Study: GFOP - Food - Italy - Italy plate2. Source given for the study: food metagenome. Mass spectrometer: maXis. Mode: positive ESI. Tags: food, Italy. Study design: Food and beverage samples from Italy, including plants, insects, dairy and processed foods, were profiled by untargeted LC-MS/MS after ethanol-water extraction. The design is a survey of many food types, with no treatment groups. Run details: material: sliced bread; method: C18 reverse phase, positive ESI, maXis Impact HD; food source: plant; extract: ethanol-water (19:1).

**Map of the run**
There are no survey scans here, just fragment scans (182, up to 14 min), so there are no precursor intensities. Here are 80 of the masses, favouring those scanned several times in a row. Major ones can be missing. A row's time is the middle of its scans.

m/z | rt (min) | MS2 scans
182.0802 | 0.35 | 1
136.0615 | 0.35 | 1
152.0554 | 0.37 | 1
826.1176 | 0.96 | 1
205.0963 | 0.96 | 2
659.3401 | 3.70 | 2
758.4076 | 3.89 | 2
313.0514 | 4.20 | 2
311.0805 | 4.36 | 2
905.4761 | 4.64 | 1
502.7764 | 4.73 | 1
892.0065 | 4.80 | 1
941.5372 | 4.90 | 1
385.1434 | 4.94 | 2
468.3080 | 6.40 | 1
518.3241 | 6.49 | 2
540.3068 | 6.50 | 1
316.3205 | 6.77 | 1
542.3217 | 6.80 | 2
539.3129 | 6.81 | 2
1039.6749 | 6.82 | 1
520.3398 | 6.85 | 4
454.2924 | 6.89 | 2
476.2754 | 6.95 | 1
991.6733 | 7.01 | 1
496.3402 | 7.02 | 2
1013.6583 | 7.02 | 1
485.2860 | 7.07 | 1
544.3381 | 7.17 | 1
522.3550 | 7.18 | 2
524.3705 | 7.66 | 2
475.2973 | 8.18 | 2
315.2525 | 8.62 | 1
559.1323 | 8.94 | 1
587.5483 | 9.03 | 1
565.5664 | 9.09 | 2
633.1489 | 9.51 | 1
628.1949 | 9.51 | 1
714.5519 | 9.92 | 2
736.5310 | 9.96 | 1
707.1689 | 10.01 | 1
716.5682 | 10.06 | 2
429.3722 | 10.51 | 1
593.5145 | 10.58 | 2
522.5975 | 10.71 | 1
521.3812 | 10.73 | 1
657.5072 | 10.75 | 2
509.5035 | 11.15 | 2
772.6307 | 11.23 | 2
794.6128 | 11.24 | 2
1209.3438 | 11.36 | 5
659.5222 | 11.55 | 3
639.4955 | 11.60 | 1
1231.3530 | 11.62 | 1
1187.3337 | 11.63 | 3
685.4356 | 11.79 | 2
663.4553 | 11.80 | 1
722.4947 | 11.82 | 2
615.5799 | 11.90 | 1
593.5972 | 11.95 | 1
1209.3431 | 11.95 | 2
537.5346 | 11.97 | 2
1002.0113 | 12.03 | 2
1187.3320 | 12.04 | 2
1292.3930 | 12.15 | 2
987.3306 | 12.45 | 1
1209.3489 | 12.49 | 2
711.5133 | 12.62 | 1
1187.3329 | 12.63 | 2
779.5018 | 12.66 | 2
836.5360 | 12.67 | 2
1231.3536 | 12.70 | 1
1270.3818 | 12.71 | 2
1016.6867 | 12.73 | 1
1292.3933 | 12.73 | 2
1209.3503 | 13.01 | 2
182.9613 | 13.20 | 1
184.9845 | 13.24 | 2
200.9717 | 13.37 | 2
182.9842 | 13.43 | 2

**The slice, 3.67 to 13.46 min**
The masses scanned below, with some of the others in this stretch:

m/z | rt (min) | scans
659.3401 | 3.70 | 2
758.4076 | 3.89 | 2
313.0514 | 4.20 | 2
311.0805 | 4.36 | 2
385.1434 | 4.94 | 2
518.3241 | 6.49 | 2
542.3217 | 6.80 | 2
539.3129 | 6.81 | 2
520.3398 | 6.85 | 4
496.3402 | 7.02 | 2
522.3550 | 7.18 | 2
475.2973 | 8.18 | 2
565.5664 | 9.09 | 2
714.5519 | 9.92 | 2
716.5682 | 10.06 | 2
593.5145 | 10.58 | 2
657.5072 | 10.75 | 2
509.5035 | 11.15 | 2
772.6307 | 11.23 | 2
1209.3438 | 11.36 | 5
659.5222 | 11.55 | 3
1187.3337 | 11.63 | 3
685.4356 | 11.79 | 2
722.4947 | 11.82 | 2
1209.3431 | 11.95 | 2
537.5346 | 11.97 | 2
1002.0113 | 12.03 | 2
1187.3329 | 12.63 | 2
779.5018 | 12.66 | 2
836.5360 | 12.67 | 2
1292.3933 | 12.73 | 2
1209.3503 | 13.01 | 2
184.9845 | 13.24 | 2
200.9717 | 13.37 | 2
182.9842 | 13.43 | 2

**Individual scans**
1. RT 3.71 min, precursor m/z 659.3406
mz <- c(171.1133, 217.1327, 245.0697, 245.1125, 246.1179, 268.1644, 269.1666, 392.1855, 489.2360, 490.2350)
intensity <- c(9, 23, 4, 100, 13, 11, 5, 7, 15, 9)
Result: Likely CC(NC(=O)C(N)C(C)C)C(=O)N1CCCC1C(=O)NC(Cc1ccccc1)C(=O)N1CCCC1C(=O)NC(CCC(=O)O)C(=O)O or a close isomer (C32H46N6O9, [M+H]+). Likely class: Carboxylic acids and derivatives.
Peak assignments: 217.1327 C13H17N2O+ | 268.1644 C13H22N3O3+ | 392.1855 C24H26NO4+ | 489.2360 C29H33N2O5+

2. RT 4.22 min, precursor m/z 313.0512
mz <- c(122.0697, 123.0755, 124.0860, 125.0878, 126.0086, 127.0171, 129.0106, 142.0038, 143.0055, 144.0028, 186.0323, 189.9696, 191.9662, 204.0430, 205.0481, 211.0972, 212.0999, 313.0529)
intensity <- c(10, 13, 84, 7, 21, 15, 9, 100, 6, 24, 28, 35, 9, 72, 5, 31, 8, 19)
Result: [M+H]+ of C12H13ClN4O2S; best candidate, uncertain: Cc1cc(C)nc(NS(=O)(=O)c2ccc(N)c(Cl)c2)n1. Likely class: Benzene and substituted derivatives.
Ranked candidates for C12H13ClN4O2S [M+H]+: Cc1cc(C)nc(NS(=O)(=O)c2ccc(N)c(Cl)c2)n1 (0.65) | Cc1cc(C)nc(NS(=O)(=O)c2ccc(N)cc2Cl)n1 (0.05) | not listed (0.30)
Peak assignments: 122.0697 C6H8N3+ | 124.0860 C6H10N3+ | 126.0086 C6H5ClN+ | 142.0038 C6H5ClNO+ | 186.0323 C6H8N3O2S+ | 211.0972 C12H11N4+ | 313.0529 precursor

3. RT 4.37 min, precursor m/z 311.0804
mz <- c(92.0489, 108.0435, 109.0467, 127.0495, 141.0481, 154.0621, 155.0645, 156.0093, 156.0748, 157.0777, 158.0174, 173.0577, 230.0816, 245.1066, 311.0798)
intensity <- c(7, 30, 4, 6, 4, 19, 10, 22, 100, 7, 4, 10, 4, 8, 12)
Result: [M+H]+ of C12H14N4O4S, probably Sulfadimethoxine, COc1cc(NS(=O)(=O)c2ccc(N)cc2)nc(OC)n1. Likely class: Benzene and substituted derivatives.
Ranked candidates for C12H14N4O4S [M+H]+: Sulfadimethoxine, COc1cc(NS(=O)(=O)c2ccc(N)cc2)nc(OC)n1 (0.77) | sulphamoprine, COc1cc(OC)nc(NS(=O)(=O)c2ccc(N)cc2)n1 (0.09) | Sulfadoxine, COc1ncnc(NS(=O)(=O)c2ccc(N)cc2)c1OC (0.05) | not listed (0.09)
Peak assignments: 92.0489 C6H6N+ from *c1ccc(N)cc1 | 108.0435 C6H6NO+ | 127.0495 C5H7N2O2+ | 141.0481 C6H9N2S+ | 156.0748 C6H10N3O2+ from *Nc1cc(OC)nc(OC)n1 | 311.0798 precursor

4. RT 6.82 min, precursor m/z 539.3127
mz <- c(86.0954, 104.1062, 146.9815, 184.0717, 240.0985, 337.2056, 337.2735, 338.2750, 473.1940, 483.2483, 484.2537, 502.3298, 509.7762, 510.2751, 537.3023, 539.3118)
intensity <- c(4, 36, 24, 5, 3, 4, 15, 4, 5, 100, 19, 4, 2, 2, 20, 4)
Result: Precursor loses C4H8 to 483.2483. Small ions: 104.1062 C5H14NO+.

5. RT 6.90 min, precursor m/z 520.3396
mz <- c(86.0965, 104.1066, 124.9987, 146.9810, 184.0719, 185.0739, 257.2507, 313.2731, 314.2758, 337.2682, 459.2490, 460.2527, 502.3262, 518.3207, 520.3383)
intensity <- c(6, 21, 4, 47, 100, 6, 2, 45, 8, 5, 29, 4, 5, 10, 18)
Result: Tentatively the lipid LPC 18:2 (C26H50NO7P, [M+H]+).
Peak assignments: 86.0965 C5H12N+ | 104.1066 C5H14NO+ | 124.9987 C2H6O4P+ | 184.0719 C5H15NO4P+ | 313.2731 C19H37O3+ | 502.3262 C26H49NO6P+ | 520.3383 precursor

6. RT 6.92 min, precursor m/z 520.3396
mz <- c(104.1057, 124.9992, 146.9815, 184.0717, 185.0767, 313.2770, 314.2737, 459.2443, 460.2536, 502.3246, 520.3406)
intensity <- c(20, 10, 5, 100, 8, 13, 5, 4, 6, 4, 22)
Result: Tentatively the lipid LPC 18:2 (C26H50NO7P, [M+H]+).
Peak assignments: 104.1057 C5H14NO+ | 124.9992 C2H6O4P+ | 184.0717 C5H15NO4P+ | 502.3246 C26H49NO6P+ | 520.3406 precursor

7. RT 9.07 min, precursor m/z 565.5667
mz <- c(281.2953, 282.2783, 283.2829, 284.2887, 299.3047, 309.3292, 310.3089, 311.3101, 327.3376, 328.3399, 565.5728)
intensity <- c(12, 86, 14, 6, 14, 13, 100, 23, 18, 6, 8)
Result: Likely N-[2-(hexadecanoylamino)ethyl]octadecanamide, CCCCCCCCCCCCCCCCCC(=O)NCCNC(=O)CCCCCCCCCCCCCCC or a close isomer (C36H72N2O2, [M+H]+). Likely class: Fatty Acyls.
Peak assignments: 281.2953 C18H37N2+ | 282.2783 C18H36NO+ | 299.3047 C18H39N2O+ | 310.3089 C20H40NO+ | 327.3376 C20H43N2O+

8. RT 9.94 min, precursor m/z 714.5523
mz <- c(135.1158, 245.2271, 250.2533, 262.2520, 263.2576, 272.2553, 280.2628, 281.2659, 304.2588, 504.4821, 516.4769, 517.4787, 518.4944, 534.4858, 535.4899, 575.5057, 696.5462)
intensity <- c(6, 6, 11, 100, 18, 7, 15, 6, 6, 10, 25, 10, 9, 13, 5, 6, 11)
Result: Tentatively the lipid HexCer 34:2;O3 (C40H75NO9, [M+H]+).
Peak assignments: 135.1158 C10H15+ | 250.2533 C17H32N+ | 262.2520 C18H32N+ | 272.2553 C16H34NO2+ | 280.2628 C18H34NO+ | 516.4769 C34H62NO2+ | 534.4858 C34H64NO3+

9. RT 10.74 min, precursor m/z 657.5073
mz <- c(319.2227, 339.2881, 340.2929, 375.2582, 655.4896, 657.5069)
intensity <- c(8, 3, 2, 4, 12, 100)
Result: Tentative composition C39H70NaO6+.

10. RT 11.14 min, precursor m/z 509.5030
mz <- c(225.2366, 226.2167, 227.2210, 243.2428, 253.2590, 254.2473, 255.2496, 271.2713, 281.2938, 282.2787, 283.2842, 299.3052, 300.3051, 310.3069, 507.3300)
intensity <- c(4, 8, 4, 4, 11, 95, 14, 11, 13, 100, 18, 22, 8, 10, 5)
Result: [M+H]+ of C32H64N2O2; a weak lead is N-[2-(tetradecanoylamino)ethyl]hexadecanamide, CCCCCCCCCCCCCCCC(=O)NCCNC(=O)CCCCCCCCCCCCC or something close to it. Likely class: Fatty Acyls.
Peak assignments: 226.2167 C14H28NO+ | 243.2428 C14H31N2O+ | 254.2473 C16H32NO+ | 271.2713 C16H35N2O+ | 281.2938 C18H37N2+ | 282.2787 C18H36NO+ | 299.3052 C18H39N2O+ | 310.3069 C20H40NO+

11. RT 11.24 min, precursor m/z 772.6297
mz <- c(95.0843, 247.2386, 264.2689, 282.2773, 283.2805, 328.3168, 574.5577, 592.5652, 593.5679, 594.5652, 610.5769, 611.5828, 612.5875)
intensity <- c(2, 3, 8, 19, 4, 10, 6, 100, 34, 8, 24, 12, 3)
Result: C44H86NO9+; most likely C44H85NO9 as [M+H]+. No structure assigned. Likely class: Sphingolipids.
Peak assignments: 264.2689 C18H34N+ | 282.2773 C18H36NO+ | 328.3168 C20H42NO2+ | 592.5652 C38H74NO3+ | 610.5769 C38H76NO4+

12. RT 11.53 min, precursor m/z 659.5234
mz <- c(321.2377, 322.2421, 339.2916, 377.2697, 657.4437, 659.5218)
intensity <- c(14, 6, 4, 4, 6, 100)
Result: Ion formula C39H72NaO6+; adduct and structure open. A better scan would help confirm this.

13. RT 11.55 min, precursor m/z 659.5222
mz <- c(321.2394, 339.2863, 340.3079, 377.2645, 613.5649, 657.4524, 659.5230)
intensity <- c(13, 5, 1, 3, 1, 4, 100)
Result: Tentative composition C39H72NaO6+.

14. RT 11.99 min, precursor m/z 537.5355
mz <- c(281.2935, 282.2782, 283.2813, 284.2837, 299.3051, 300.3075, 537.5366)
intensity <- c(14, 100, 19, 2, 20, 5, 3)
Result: [M+H]+ of C34H68N2O2; a weak lead is N-[2-(hexadecanoylamino)ethyl]hexadecanamide, CCCCCCCCCCCCCCCC(=O)NCCNC(=O)CCCCCCCCCCCCCCC or something close to it. Likely class: Fatty Acyls.
Peak assignments: 281.2935 C18H37N2+ | 282.2782 C18H36NO+ | 299.3051 C18H39N2O+ | 537.5366 precursor

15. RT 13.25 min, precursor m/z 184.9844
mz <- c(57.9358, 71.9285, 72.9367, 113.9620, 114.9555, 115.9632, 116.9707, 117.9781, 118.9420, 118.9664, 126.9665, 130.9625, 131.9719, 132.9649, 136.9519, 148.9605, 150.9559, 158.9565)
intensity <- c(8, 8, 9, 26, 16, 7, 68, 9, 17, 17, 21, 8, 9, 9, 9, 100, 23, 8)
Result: Reads as inorganic or metal-containing ion.

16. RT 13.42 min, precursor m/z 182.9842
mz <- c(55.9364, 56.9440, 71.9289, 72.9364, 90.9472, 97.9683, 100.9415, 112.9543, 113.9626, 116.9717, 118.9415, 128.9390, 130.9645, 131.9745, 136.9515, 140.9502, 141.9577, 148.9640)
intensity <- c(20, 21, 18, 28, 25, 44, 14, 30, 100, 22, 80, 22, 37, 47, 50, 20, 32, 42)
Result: Reads as inorganic or metal-containing ion.

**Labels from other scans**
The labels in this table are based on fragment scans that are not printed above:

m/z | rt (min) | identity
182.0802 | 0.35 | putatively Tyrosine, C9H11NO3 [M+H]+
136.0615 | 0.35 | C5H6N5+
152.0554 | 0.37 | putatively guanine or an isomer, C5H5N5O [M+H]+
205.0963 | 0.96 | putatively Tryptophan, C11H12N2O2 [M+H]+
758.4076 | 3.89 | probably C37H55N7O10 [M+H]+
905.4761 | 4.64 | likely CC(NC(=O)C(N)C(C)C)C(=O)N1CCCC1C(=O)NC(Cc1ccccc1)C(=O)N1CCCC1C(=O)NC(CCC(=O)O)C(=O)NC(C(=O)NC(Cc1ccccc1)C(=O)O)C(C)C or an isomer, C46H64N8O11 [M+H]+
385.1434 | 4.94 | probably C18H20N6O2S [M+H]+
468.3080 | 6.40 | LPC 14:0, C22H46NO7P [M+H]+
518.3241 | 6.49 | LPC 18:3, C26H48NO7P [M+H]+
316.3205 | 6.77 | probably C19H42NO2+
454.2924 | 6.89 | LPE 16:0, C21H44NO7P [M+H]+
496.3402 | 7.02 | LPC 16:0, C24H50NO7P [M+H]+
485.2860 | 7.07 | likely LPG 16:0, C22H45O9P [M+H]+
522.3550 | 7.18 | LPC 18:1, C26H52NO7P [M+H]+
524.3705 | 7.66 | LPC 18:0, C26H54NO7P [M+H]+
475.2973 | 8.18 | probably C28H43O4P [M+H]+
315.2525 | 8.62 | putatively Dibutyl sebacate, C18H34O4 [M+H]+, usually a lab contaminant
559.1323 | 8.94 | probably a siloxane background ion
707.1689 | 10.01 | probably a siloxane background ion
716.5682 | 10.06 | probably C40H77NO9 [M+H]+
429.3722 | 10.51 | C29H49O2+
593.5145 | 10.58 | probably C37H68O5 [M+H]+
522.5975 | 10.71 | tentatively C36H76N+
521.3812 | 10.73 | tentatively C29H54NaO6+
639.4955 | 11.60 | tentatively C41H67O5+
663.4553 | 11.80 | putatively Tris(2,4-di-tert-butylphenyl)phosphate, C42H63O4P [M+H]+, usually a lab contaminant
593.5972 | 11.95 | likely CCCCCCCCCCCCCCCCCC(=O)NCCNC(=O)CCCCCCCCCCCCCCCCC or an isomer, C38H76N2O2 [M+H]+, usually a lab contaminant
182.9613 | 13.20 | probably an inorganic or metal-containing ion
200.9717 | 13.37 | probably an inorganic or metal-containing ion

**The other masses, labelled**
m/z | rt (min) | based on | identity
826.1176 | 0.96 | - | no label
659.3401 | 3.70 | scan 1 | likely CC(NC(=O)C(N)C(C)C)C(=O)N1CCCC1C(=O)NC(Cc1ccccc1)C(=O)N1CCCC1C(=O)NC(CCC(=O)O)C(=O)O or an isomer, C32H46N6O9 [M+H]+
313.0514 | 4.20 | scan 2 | tentatively Cc1cc(C)nc(NS(=O)(=O)c2ccc(N)c(Cl)c2)n1, C12H13ClN4O2S [M+H]+, often an added standard
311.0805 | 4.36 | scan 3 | likely Sulfadimethoxine, C12H14N4O4S [M+H]+, often an added standard
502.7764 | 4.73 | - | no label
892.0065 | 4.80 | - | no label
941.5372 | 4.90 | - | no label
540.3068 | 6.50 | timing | probably [M+Na]+ of the molecule that gives 518.3241 (LPC 18:3)
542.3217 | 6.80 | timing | probably [M+Na]+ of the molecule that gives 520.3398 (tentatively LPC 18:2)
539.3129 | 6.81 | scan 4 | no label
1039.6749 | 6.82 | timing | probably [2M+H]+ of the molecule that gives 520.3398 (tentatively LPC 18:2)
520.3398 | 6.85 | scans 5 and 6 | tentatively LPC 18:2, C26H50NO7P [M+H]+
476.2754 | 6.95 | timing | probably [M+Na]+ of the molecule that gives 454.2924 (LPE 16:0)
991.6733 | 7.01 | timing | probably [2M+H]+ of the molecule that gives 496.3402 (LPC 16:0)
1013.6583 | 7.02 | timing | probably [2M+Na]+ of the molecule that gives 496.3402 (LPC 16:0)
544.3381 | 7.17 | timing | probably [M+Na]+ of the molecule that gives 522.3550 (LPC 18:1)
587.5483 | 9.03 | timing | probably [M+Na]+ of the molecule that gives 565.5664 (likely N-[2-(hexadecanoylamino)ethyl]octadecanamide or an isomer), usually a lab contaminant
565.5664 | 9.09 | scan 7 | likely N-[2-(hexadecanoylamino)ethyl]octadecanamide or an isomer, C36H72N2O2 [M+H]+, usually a lab contaminant
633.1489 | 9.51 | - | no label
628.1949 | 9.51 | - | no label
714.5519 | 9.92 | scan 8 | tentatively HexCer 34:2;O3, C40H75NO9 [M+H]+
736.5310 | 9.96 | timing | probably [M+Na]+ of the molecule that gives 714.5519 (tentatively HexCer 34:2;O3)
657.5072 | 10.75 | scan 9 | tentatively C39H70NaO6+
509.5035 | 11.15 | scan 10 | tentatively N-[2-(tetradecanoylamino)ethyl]hexadecanamide or an isomer, C32H64N2O2 [M+H]+, usually a lab contaminant
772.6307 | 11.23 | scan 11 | probably C44H85NO9 [M+H]+
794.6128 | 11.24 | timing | probably [M+Na]+ of the molecule that gives 772.6307 (C44H85NO9)
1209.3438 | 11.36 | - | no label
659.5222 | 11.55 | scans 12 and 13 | probably C39H72NaO6+
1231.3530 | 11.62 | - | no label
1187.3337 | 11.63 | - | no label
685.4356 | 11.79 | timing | probably [M+Na]+ of the molecule that gives 663.4553 (putatively Tris(2,4-di-tert-butylphenyl)phosphate), usually a lab contaminant
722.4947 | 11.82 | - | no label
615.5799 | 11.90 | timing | probably [M+Na]+ of the molecule that gives 593.5972 (C38H76N2O2), usually a lab contaminant
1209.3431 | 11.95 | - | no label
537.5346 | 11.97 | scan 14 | tentatively N-[2-(hexadecanoylamino)ethyl]hexadecanamide or an isomer, C34H68N2O2 [M+H]+, usually a lab contaminant
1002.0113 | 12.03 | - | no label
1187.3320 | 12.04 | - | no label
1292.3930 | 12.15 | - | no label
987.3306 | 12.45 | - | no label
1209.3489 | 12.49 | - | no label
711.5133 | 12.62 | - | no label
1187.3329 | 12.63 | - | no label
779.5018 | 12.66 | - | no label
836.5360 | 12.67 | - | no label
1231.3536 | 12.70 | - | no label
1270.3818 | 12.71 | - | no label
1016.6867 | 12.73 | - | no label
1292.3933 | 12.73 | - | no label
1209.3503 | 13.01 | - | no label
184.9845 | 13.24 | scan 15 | probably an inorganic or metal-containing ion
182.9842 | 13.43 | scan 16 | probably an inorganic or metal-containing ion

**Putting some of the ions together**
- At 6.49 min, 2 masses probably come from one molecule, LPC 18:3 (C26H48NO7P): 518.3241 [M+H]+ and 540.3068 [M+Na]+.
- At 6.85 min, 3 masses probably come from one molecule, tentatively LPC 18:2 (C26H50NO7P): 520.3398 [M+H]+, 542.3217 [M+Na]+ and 1039.6749 [2M+H]+.
- At 6.89 min, 2 masses probably come from one molecule, LPE 16:0 (C21H44NO7P): 454.2924 [M+H]+ and 476.2754 [M+Na]+.
- At 7.02 min, 3 masses probably come from one molecule, LPC 16:0 (C24H50NO7P): 496.3402 [M+H]+, 991.6733 [2M+H]+ and 1013.6583 [2M+Na]+.
- At 7.18 min, 2 masses probably come from one molecule, LPC 18:1 (C26H52NO7P): 522.3550 [M+H]+ and 544.3381 [M+Na]+.
- At 9.09 min, 2 masses probably come from one molecule, likely N-[2-(hexadecanoylamino)ethyl]octadecanamide or an isomer (C36H72N2O2), usually a lab contaminant: 565.5664 [M+H]+ and 587.5483 [M+Na]+.
- At 9.92 min, 2 masses probably come from one molecule, tentatively HexCer 34:2;O3 (C40H75NO9): 714.5519 [M+H]+ and 736.5310 [M+Na]+.
- At 11.23 min, 2 masses probably come from one molecule, C44H85NO9: 772.6307 [M+H]+ and 794.6128 [M+Na]+.
- At 11.80 min, 2 masses probably come from one molecule, putatively Tris(2,4-di-tert-butylphenyl)phosphate (C42H63O4P), usually a lab contaminant: 663.4553 [M+H]+ and 685.4356 [M+Na]+.
- At 11.95 min, 2 masses probably come from one molecule, likely CCCCCCCCCCCCCCCCCC(=O)NCCNC(=O)CCCCCCCCCCCCCCCCC or an isomer (C38H76N2O2), usually a lab contaminant: 593.5972 [M+H]+ and 615.5799 [M+Na]+.